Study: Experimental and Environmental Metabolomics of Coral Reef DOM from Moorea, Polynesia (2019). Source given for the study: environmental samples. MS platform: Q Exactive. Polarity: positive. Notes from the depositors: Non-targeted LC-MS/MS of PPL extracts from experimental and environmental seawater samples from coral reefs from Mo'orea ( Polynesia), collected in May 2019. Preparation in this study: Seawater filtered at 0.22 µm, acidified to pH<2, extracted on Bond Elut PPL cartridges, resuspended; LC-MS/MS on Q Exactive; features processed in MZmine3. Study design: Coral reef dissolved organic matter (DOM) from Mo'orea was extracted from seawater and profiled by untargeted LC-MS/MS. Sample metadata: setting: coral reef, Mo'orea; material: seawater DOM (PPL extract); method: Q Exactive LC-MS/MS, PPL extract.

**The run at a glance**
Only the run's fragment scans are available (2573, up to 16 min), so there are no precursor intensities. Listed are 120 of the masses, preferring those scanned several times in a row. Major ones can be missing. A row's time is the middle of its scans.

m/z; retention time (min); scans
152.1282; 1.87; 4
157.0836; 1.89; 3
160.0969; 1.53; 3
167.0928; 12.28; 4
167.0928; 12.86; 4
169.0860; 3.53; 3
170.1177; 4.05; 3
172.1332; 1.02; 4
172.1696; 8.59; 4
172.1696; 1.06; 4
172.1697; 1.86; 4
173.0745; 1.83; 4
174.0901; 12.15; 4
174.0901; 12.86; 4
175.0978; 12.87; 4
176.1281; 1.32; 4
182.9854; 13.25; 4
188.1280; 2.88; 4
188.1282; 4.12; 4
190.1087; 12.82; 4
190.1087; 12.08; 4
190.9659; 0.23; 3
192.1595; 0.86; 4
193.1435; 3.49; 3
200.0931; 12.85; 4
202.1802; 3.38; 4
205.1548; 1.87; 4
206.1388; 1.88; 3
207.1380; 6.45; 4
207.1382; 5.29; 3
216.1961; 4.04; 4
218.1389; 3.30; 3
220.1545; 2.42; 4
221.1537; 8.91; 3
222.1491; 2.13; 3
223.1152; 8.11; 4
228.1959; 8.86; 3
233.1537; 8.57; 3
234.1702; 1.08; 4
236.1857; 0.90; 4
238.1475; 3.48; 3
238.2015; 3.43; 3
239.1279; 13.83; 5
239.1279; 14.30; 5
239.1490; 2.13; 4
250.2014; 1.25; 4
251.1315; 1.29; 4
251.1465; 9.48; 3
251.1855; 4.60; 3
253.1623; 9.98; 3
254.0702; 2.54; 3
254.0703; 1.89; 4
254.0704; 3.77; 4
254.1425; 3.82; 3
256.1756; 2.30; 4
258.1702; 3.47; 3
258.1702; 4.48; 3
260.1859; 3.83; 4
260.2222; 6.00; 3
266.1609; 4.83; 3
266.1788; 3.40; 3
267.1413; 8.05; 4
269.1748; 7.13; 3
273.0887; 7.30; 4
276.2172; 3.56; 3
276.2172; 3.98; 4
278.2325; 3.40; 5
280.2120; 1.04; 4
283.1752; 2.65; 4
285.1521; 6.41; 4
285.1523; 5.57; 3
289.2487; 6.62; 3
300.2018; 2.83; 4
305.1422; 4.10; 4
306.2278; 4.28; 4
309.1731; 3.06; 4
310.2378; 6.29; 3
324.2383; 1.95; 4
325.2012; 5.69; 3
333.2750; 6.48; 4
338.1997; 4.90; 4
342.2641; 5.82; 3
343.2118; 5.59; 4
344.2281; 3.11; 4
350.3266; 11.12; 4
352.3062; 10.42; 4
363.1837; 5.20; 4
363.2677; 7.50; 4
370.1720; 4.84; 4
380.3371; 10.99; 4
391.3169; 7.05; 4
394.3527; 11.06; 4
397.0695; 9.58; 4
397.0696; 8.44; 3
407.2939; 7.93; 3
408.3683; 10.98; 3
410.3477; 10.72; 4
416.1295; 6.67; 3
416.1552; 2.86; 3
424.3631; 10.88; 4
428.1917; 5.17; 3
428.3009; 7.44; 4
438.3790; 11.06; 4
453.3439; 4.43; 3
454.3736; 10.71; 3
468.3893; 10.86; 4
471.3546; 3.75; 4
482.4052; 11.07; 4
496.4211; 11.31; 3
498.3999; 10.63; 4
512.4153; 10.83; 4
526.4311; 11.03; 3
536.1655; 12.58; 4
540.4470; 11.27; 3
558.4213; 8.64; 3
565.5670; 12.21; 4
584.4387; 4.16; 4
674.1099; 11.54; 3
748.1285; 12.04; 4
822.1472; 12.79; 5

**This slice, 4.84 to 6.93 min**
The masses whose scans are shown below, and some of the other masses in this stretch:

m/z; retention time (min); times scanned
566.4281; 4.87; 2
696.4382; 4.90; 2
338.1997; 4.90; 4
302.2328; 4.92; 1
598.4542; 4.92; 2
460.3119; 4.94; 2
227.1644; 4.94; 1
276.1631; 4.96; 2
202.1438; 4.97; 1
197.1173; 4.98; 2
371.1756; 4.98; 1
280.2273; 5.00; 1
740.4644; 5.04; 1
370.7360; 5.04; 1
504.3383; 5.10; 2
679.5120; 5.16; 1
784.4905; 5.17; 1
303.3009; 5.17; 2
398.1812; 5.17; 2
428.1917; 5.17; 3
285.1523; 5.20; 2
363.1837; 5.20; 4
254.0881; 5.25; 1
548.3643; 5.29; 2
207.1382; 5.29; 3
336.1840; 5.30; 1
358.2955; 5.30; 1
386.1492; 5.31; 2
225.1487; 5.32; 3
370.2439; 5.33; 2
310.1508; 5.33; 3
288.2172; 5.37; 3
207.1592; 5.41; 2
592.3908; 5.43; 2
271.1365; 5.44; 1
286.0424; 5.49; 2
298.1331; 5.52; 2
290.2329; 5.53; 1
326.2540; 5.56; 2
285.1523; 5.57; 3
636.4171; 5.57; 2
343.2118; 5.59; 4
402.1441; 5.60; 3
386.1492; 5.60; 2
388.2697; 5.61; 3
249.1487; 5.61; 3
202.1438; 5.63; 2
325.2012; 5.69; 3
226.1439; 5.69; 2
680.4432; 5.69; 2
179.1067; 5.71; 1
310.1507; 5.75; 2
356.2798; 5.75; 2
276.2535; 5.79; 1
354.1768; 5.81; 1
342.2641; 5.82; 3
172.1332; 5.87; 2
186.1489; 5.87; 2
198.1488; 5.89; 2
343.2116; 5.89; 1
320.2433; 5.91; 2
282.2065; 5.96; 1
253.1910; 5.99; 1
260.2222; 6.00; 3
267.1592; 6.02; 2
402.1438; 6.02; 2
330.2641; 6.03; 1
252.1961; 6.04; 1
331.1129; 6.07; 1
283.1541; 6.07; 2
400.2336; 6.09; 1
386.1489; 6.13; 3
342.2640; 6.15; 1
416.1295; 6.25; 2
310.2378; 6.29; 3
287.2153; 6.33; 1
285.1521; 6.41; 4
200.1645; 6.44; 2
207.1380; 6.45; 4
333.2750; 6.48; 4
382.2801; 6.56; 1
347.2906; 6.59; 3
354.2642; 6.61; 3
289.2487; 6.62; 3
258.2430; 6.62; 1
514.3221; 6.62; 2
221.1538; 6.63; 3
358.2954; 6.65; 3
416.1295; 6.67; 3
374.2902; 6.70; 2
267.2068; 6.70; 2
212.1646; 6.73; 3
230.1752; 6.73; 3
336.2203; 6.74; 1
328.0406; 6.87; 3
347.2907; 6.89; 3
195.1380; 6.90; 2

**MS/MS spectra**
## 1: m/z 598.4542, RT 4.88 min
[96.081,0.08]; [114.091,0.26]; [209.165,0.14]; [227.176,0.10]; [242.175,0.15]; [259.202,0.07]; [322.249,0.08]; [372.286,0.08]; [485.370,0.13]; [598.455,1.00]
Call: Ion C31H60N5O6+, likely [M+H]+ of C31H59N5O6; structure open.
Candidates for C31H59N5O6 [M+H]+, with the chance of each:
COC(=O)CCCCCNC(=O)CCCCCNC(=O)CCCCCNC(=O)CCCCCNC(=O)CCCCCN (in silico): 0.18
not listed: 0.82
Peaks:
598.455 C31H60N5O6+ (precursor)
485.370 C25H49N4O5+
372.286 C19H38N3O4+
322.249 C18H32N3O2+
259.202 C13H27N2O3+
242.175 C13H24NO3+
227.176 C12H23N2O2+
209.165 C12H21N2O+
114.091 C6H12NO+
96.081 C6H10N+

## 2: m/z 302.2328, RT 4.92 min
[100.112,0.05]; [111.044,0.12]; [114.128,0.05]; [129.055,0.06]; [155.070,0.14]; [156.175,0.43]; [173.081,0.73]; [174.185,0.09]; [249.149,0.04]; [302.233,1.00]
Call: Tentatively 6-[2-(dibutylamino)ethoxy]-6-oxohexanoic acid, CCCCN(CCCC)CCOC(=O)CCCCC(=O)O or a related isomer (C16H31NO4, [M+H]+). Class: Fatty Acyls.
Candidates for C16H31NO4 [M+H]+, with the chance of each:
6-[2-(dibutylamino)ethoxy]-6-oxohexanoic acid, CCCCN(CCCC)CCOC(=O)CCCCC(=O)O: 0.37
not listed: 0.63
Peaks:
302.233 C16H32NO4+ (precursor)
174.185 C10H24NO+
173.081 C8H13O4+
156.175 C10H22N+
155.070 C8H11O3+
129.055 C6H9O3+
114.128 C7H16N+
111.044 C6H7O2+
100.112 C6H14N+

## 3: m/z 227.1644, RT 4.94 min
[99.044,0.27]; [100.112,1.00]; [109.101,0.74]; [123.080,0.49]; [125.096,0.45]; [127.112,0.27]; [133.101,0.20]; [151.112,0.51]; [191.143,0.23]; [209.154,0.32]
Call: Ion C13H23O3+, likely [M+H]+ of C13H22O3; structure open.
Candidates for C13H22O3 [M+H]+, with the chance of each:
6,6-dimethyl-2,5,10-undecanetrione, CC(=O)CCCC(C)(C)C(=O)CCC(C)=O: 0.19
not listed: 0.81
Peaks:
209.154 C13H21O2+
191.143 C13H19O+
151.112 C10H15O+
133.101 C10H13+
127.112 C8H15O+
125.096 C8H13O+
123.080 C8H11O+
109.101 C8H13+
99.044 C5H7O2+

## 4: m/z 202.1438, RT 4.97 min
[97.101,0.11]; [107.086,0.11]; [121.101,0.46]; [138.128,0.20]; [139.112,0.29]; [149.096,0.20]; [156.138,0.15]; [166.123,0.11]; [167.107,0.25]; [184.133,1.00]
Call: [M+H]+ of C10H19NO3; best candidate, uncertain: 10-amino-10-oxodecanoic acid, NC(=O)CCCCCCCCC(=O)O.
Candidates for C10H19NO3 [M+H]+, with the chance of each:
10-amino-10-oxodecanoic acid, NC(=O)CCCCCCCCC(=O)O: 0.62
8-amino-3,6-dimethyl-8-oxooctanoic acid, CC(CCC(C)CC(=O)O)CC(N)=O: 0.08
not listed: 0.30
Peaks:
184.133 C10H18NO2+
167.107 C10H15O2+
166.123 C10H16NO+
156.138 C9H18NO+
149.096 C10H13O+
139.112 C9H15O+
138.128 C9H16N+
121.101 C9H13+
107.086 C8H11+
97.101 C7H13+

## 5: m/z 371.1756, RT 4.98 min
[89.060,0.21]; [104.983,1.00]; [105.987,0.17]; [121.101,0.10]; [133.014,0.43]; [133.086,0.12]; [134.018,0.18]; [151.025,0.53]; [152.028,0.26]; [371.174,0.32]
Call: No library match. Formula: undetermined. By mass alone: 133.086 C6H13O3+, 121.101 C9H13+, 89.060 C4H9O2+. Possible markers: 89.060 (polyethylene glycol unit).

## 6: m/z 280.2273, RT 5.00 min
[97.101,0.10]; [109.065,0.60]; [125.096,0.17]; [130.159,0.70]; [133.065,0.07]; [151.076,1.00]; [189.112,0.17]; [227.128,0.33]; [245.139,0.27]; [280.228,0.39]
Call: Ion C17H30NO2+, likely [M+H]+ of C17H29NO2; structure open.
Peaks:
280.228 C17H30NO2+ (precursor)
151.076 C9H11O2+
133.065 C9H9O+
130.159 C8H20N+
125.096 C8H13O+
109.065 C7H9O+
97.101 C7H13+

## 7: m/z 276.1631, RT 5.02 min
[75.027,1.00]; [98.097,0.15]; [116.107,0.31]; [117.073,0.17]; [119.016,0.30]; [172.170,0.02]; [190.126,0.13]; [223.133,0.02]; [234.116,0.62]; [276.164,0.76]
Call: Best ion formula, uncertain: C13H26NO3S+. This ion alone may not settle the call.
Peaks:
276.164 C13H26NO3S+ (precursor)
234.116 C10H20NO3S+
190.126 C9H20NOS+
119.016 C4H7O2S+
117.073 C6H13S+
116.107 C6H14NO+
98.097 C6H12N+
75.027 C3H7S+

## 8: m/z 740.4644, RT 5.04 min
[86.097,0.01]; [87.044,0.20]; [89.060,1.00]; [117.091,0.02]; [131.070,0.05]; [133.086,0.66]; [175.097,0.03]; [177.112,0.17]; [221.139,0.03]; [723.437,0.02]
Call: [M+NH4]+ of C32H66O17, probably HO-PEG16-OH, OCCOCCOCCOCCOCCOCCOCCOCCOCCOCCOCCOCCOCCOCCOCCOCCO. Class: Organooxygen compounds.
Candidates for C32H66O17 [M+NH4]+, with the chance of each:
HO-PEG16-OH, OCCOCCOCCOCCOCCOCCOCCOCCOCCOCCOCCOCCOCCOCCOCCOCCO: 0.84
not listed: 0.16
Peaks:
177.112 C8H17O4+ (*CCOCCOCCOCCO)
133.086 C6H13O3+ (*CCOCCOCCO)
131.070 C6H11O3+
89.060 C4H9O2+ (*CCOCCO)
87.044 C4H7O2+

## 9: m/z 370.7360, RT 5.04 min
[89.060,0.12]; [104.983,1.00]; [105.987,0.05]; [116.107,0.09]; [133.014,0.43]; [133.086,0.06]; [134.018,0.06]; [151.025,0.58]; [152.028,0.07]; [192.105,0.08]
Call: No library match. Formula: undetermined. By mass alone: 133.086 C6H13O3+, 116.107 C6H14NO+, 89.060 C4H9O2+.

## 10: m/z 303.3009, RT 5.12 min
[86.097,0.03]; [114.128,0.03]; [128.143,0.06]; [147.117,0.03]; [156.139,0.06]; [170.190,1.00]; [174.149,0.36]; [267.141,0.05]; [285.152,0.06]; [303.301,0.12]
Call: Ion C17H39N2O2+, likely [M+H]+ of C17H38N2O2; structure open.
Candidates for C17H38N2O2 [M+H]+, with the chance of each:
CCCCN(CCCC)CC(C)N(CC(C)O)CC(C)O: 0.11
CCCCN(CCCC)C(C)CN(CC(C)O)CC(C)O: 0.03
CCCCN(CCCC)C(CC)N(CC(C)O)CC(C)O (in silico): 0.03
CCCCN(CCCC)CCCN(CC(C)O)CC(C)O: 0.03
not listed: 0.80
Peaks:
303.301 C17H39N2O2+ (precursor)
174.149 C9H20NO2+
170.190 C11H24N+
156.139 C9H18NO+
128.143 C8H18N+

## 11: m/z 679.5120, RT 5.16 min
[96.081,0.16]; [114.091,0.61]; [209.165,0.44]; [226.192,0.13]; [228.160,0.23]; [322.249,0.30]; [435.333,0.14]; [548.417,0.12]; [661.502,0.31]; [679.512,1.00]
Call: Best ion formula, uncertain: C36H67N6O6+. A better scan would help confirm this.
Peaks:
679.512 C36H67N6O6+ (precursor)
661.502 C36H65N6O5+
548.417 C30H54N5O4+
435.333 C24H43N4O3+
322.249 C18H32N3O2+
228.160 C12H22NO3+
226.192 C12H24N3O+
209.165 C12H21N2O+
114.091 C6H12NO+
96.081 C6H10N+

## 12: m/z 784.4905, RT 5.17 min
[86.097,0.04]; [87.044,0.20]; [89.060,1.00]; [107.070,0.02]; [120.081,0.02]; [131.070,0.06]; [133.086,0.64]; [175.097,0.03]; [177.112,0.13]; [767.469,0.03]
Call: [M+NH4]+ of C34H70O18, probably HO-PEG17-OH, OCCOCCOCCOCCOCCOCCOCCOCCOCCOCCOCCOCCOCCOCCOCCOCCOCCO.
Candidates for C34H70O18 [M+NH4]+, with the chance of each:
HO-PEG17-OH, OCCOCCOCCOCCOCCOCCOCCOCCOCCOCCOCCOCCOCCOCCOCCOCCOCCO: 0.87
not listed: 0.13
Peaks:
177.112 C8H17O4+ (*CCOCCOCCOCCO)
133.086 C6H13O3+ (*CCOCCOCCO)
131.070 C6H11O3+
89.060 C4H9O2+ (*CCOCCO)
87.044 C4H7O2+

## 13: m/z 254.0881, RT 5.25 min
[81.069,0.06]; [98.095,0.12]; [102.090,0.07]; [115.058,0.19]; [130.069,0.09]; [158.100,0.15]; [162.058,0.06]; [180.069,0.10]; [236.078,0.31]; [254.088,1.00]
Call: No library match. Formula candidates: C9H20NO3S2+ 0.12. Neutral losses: H2O to 236.078.

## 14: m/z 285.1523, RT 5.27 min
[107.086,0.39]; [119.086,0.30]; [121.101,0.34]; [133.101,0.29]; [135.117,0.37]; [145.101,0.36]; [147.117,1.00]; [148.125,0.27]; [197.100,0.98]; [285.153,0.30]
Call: Best ion formula, uncertain: C15H25O3S+.
Peaks:
285.153 C15H25O3S+ (precursor)
197.100 C11H17OS+
148.125 C11H16+•
147.117 C11H15+
145.101 C11H13+
135.117 C10H15+
133.101 C10H13+
121.101 C9H13+
119.086 C9H11+
107.086 C8H11+

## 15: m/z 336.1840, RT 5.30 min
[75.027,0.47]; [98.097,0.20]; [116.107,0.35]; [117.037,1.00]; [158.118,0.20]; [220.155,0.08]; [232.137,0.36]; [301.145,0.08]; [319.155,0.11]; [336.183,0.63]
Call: Best ion formula, uncertain: C15H30NO5S+.
Peaks:
336.183 C15H30NO5S+ (precursor)
232.137 C11H22NO2S+
220.155 C10H22NO4+
158.118 C8H16NO2+
117.037 C5H9OS+
116.107 C6H14NO+
98.097 C6H12N+
75.027 C3H7S+

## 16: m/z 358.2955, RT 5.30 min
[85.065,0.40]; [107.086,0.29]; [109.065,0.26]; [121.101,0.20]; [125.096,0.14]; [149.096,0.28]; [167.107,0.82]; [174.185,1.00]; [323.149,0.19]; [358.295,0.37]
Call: Best ion formula, uncertain: C20H40NO4+. The call may need more than this one scan.
Peaks:
358.295 C20H40NO4+ (precursor)
174.185 C10H24NO+
167.107 C10H15O2+
149.096 C10H13O+
125.096 C8H13O+
121.101 C9H13+
109.065 C7H9O+
107.086 C8H11+
85.065 C5H9O+

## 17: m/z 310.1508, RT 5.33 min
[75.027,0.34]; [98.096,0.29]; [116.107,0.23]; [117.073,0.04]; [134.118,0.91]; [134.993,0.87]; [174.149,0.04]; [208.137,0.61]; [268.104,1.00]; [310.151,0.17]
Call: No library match. Formula candidates: C13H28NO3S2+ 0.19. Neutral losses: C3H6 to 268.104, C6H8O6 to 134.118. By mass alone: 134.118 C6H16NO2+, 116.107 C6H14NO+, 98.096 C6H12N+.

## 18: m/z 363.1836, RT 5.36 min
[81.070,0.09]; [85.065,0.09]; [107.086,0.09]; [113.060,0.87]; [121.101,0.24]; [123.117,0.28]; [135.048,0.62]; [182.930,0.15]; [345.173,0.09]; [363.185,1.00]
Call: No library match. Formula candidates: C17H31O6S+ 0.23. Neutral losses: H2O to 345.173. By mass alone: 123.117 C9H15+, 121.101 C9H13+, 113.060 C6H9O2+, 107.086 C8H11+, 85.065 C5H9O+, 81.070 C6H9+.

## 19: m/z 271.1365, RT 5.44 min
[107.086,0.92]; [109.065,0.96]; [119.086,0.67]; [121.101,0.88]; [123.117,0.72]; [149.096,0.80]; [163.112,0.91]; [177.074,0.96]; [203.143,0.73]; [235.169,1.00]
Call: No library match. Formula: undetermined. By mass alone: 163.112 C11H15O+, 149.096 C10H13O+, 123.117 C9H15+, 121.101 C9H13+, 119.086 C9H11+, 109.065 C7H9O+, 107.086 C8H11+.

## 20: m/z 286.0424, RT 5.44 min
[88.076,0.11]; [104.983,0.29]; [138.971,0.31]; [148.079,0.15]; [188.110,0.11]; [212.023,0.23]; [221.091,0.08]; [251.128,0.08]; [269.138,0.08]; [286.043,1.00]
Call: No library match. Formula: undetermined.

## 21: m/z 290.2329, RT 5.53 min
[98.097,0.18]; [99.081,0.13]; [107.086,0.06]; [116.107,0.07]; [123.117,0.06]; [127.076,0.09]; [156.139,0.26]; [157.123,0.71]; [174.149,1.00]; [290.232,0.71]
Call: Ion C15H32NO4+, likely [M+H]+ of C15H31NO4; structure open.
Peaks:
290.232 C15H32NO4+ (precursor)
174.149 C9H20NO2+
157.123 C9H17O2+
156.139 C9H18NO+
127.076 C7H11O2+
123.117 C9H15+
116.107 C6H14NO+
107.086 C8H11+
99.081 C6H11O+
98.097 C6H12N+

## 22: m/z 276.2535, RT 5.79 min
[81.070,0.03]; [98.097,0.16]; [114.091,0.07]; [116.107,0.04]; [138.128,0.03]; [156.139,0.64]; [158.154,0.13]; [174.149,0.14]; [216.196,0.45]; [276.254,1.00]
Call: Best ion formula, uncertain: C15H34NO3+.
Peaks:
276.254 C15H34NO3+ (precursor)
216.196 C12H26NO2+
174.149 C9H20NO2+
158.154 C9H20NO+
138.128 C9H16N+
116.107 C6H14NO+
114.091 C6H12NO+
98.097 C6H12N+
81.070 C6H9+

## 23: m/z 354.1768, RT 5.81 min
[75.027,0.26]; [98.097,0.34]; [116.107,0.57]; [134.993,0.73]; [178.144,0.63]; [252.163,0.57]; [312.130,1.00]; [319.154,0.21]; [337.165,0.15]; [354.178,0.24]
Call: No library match. Formula: undetermined. Neutral losses: C3H6 to 312.130, C6H8O6 to 178.144. By mass alone: 116.107 C6H14NO+, 98.097 C6H12N+.

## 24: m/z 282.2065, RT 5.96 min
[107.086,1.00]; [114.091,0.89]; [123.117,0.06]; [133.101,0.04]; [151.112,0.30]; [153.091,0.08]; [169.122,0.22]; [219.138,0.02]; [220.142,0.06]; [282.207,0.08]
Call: Composition C16H28NO3+; not identified further.
Peaks:
282.207 C16H28NO3+ (precursor)
169.122 C10H17O2+
153.091 C9H13O2+
151.112 C10H15O+
123.117 C9H15+
114.091 C6H12NO+
107.086 C8H11+

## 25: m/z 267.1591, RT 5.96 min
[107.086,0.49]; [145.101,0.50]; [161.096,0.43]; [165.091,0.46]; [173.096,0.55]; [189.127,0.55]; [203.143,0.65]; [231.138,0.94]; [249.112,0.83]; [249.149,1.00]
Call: Composition C15H23O4+; not identified further. Class: Prenol lipids.
Peaks:
249.149 C15H21O3+
231.138 C15H19O2+
203.143 C14H19O+
189.127 C13H17O+
173.096 C12H13O+
165.091 C10H13O2+
161.096 C11H13O+
145.101 C11H13+
107.086 C8H11+

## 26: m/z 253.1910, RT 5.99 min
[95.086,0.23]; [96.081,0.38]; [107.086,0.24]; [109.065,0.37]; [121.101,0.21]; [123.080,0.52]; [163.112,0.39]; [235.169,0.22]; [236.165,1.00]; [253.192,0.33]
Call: Composition C14H25N2O2+; not identified further.
Peaks:
253.192 C14H25N2O2+ (precursor)
236.165 C14H22NO2+
163.112 C11H15O+
123.080 C8H11O+
121.101 C9H13+
109.065 C7H9O+
107.086 C8H11+
96.081 C6H10N+
95.086 C7H11+

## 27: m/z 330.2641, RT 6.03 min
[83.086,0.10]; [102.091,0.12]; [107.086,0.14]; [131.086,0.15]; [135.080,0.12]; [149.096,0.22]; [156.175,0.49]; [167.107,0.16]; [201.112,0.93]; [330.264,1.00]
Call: Ion C18H36NO4+, likely [M+H]+ of C18H35NO4; structure open. Class: Fatty Acyls.
Candidates for C18H35NO4 [M+H]+, with the chance of each:
CCCCN(CCCC)CCOC(=O)CCCCCCC(=O)O (in silico): 0.10
not listed: 0.90
Peaks:
330.264 C18H36NO4+ (precursor)
201.112 C10H17O4+
167.107 C10H15O2+
156.175 C10H22N+
149.096 C10H13O+
135.080 C9H11O+
131.086 C10H11+
107.086 C8H11+
102.091 C5H12NO+
83.086 C6H11+

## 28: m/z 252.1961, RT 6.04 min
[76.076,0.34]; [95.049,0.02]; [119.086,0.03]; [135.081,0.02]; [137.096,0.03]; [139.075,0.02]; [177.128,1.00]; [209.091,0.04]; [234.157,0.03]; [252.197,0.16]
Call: Composition C15H26NO2+; not identified further.
Peaks:
252.197 C15H26NO2+ (precursor)
177.128 C12H17O+
76.076 C3H10NO+

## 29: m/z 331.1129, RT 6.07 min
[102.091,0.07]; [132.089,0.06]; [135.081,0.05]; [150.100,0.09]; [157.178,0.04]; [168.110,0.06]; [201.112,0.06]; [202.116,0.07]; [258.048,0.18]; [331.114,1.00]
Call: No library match. Formula: undetermined. By mass alone: 135.081 C9H11O+, 102.091 C5H12NO+.

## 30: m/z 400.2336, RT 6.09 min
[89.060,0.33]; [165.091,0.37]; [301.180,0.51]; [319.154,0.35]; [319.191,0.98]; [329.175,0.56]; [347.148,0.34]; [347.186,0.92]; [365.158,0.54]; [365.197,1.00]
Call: Ion C20H34NO7+, likely [M+NH4]+ of C20H30O7; structure open.
Peaks:
365.197 C20H29O6+
347.186 C20H27O5+
329.175 C20H25O4+
319.191 C19H27O4+
319.154 C18H23O5+
301.180 C19H25O3+
165.091 C10H13O2+
89.060 C4H9O2+

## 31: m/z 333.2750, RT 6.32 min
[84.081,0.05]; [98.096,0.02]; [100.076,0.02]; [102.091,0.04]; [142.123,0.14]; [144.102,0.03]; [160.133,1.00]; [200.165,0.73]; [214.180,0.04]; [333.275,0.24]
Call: Composition C17H37N2O4+; not identified further. This ion alone may not settle the call.
Peaks:
333.275 C17H37N2O4+ (precursor)
214.180 C12H24NO2+
200.165 C11H22NO2+
160.133 C8H18NO2+
142.123 C8H16NO+
102.091 C5H12NO+
84.081 C5H10N+

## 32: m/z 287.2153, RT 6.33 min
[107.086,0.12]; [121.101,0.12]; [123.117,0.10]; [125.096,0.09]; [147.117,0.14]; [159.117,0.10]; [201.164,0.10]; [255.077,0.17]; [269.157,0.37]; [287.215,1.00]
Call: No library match. Formula: undetermined. By mass alone: 125.096 C8H13O+, 123.117 C9H15+.

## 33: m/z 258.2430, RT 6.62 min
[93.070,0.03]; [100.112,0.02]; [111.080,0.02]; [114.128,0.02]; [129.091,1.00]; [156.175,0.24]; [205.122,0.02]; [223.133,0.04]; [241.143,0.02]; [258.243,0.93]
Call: Ion C15H32NO2+, likely [M+H]+ of C15H31NO2; structure open.
Peaks:
258.243 C15H32NO2+ (precursor)
156.175 C10H22N+
129.091 C7H13O2+

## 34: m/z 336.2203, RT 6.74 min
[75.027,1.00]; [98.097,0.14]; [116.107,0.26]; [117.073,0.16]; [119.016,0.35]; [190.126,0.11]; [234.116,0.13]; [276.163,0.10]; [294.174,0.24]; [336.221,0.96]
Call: Best ion formula, uncertain: C16H34NO4S+.
Peaks:
336.221 C16H34NO4S+ (precursor)
294.174 C13H28NO4S+
276.163 C13H26NO3S+
234.116 C10H20NO3S+
190.126 C9H20NOS+
119.016 C4H7O2S+
117.073 C6H13S+
116.107 C6H14NO+
98.097 C6H12N+
75.027 C3H7S+

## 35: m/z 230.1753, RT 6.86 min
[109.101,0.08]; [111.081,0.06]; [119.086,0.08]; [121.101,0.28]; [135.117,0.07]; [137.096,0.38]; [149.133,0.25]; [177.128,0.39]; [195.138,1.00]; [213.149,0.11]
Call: Ion C12H24NO3+, likely [M+NH4]+ of C12H20O3; structure open.
Peaks:
213.149 C12H21O3+
195.138 C12H19O2+
177.128 C12H17O+
149.133 C11H17+
137.096 C9H13O+
135.117 C10H15+
121.101 C9H13+
119.086 C9H11+
111.081 C7H11O+
109.101 C8H13+

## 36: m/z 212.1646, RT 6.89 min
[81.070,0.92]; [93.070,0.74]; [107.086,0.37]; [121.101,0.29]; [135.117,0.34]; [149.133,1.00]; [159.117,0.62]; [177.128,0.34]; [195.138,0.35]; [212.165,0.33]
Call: Composition C12H22NO2+; not identified further.
Peaks:
212.165 C12H22NO2+ (precursor)
195.138 C12H19O2+
177.128 C12H17O+
159.117 C12H15+
149.133 C11H17+
135.117 C10H15+
121.101 C9H13+
107.086 C8H11+
93.070 C7H9+
81.070 C6H9+

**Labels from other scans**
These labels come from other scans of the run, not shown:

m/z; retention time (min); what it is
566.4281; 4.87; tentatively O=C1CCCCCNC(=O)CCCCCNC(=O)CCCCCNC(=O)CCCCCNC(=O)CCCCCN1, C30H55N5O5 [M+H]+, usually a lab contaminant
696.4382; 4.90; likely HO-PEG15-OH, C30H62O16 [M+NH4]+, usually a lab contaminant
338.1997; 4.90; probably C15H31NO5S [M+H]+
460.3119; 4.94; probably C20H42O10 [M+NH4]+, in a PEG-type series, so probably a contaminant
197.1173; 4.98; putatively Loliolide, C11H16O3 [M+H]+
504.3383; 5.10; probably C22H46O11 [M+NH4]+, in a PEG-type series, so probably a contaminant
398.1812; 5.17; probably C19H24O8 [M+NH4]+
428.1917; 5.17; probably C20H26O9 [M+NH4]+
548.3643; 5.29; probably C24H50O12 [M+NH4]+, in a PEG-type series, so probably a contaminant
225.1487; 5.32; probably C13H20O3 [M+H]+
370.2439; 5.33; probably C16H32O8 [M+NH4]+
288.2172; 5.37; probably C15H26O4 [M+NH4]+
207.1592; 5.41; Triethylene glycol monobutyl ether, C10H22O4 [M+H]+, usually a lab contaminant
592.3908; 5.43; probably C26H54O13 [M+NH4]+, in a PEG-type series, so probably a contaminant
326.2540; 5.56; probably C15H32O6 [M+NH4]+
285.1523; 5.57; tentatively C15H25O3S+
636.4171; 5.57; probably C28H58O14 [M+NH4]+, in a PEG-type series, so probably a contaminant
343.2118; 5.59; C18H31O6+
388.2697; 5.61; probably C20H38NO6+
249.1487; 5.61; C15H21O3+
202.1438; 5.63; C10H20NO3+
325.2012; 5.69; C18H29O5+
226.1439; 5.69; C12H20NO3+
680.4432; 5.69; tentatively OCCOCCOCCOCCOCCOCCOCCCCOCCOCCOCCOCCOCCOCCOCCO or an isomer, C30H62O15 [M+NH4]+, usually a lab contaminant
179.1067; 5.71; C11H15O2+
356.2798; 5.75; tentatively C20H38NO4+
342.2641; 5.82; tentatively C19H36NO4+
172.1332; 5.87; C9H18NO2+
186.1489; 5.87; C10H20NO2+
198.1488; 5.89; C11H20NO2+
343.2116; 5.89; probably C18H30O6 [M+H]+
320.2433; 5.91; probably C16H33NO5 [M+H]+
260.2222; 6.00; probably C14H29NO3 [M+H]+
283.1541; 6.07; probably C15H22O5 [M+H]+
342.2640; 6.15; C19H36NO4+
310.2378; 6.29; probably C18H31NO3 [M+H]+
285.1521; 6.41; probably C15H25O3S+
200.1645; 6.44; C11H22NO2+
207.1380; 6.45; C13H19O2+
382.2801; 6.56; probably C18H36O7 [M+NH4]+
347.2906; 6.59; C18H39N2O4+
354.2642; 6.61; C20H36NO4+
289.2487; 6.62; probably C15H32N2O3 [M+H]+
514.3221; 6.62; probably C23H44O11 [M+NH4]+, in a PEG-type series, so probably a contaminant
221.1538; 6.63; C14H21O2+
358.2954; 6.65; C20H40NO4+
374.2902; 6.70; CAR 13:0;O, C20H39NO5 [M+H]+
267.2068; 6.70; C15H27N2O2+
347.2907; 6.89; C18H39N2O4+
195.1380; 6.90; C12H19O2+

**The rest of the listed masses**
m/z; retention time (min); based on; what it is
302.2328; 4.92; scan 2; tentatively 6-[2-(dibutylamino)ethoxy]-6-oxohexanoic acid or an isomer, C16H31NO4 [M+H]+
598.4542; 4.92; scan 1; probably C31H59N5O6 [M+H]+
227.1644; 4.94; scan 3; probably C13H22O3 [M+H]+
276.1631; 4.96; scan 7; tentatively C13H26NO3S+
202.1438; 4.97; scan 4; tentatively 10-amino-10-oxodecanoic acid, C10H19NO3 [M+H]+
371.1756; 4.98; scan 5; not assigned
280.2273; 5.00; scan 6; probably C17H29NO2 [M+H]+
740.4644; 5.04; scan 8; likely HO-PEG16-OH, C32H66O17 [M+NH4]+, usually a lab contaminant
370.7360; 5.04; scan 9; not assigned
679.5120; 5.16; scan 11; tentatively C36H67N6O6+
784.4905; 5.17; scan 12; likely HO-PEG17-OH, C34H70O18 [M+NH4]+, usually a lab contaminant
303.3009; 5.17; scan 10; probably C17H38N2O2 [M+H]+
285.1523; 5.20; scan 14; tentatively C15H25O3S+
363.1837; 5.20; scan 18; not assigned
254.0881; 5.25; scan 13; not assigned
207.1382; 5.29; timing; probably [M+H-H2O]+ of the molecule that gives 225.1487 (C13H20O3)
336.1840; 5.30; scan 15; tentatively C15H30NO5S+
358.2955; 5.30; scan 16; tentatively C20H40NO4+
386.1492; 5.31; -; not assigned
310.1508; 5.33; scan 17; not assigned
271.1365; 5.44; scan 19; not assigned
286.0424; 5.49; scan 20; not assigned
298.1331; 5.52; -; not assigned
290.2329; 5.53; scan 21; probably C15H31NO4 [M+H]+
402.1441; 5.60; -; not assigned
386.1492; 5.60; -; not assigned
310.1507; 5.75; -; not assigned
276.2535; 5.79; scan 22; tentatively C15H34NO3+
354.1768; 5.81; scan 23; not assigned
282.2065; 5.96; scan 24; C16H28NO3+
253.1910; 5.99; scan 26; C14H25N2O2+
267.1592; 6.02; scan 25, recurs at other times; C15H23O4+ (perhaps background, or a peak's tail)
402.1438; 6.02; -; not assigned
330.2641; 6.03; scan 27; probably C18H35NO4 [M+H]+
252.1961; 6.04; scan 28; C15H26NO2+
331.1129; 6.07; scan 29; not assigned
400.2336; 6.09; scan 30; probably C20H30O7 [M+NH4]+
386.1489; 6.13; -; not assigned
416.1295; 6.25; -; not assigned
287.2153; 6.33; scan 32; not assigned
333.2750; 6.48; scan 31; probably C17H37N2O4+
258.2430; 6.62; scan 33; probably C15H31NO2 [M+H]+
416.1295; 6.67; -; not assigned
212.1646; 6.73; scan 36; C12H22NO2+
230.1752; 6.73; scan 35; probably C12H20O3 [M+NH4]+
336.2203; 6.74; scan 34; tentatively C16H34NO4S+
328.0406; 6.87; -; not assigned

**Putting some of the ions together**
- At 5.32 min, 2 masses probably come from one molecule, C13H20O3: 225.1487 [M+H]+ and 207.1382 [M+H-H2O]+.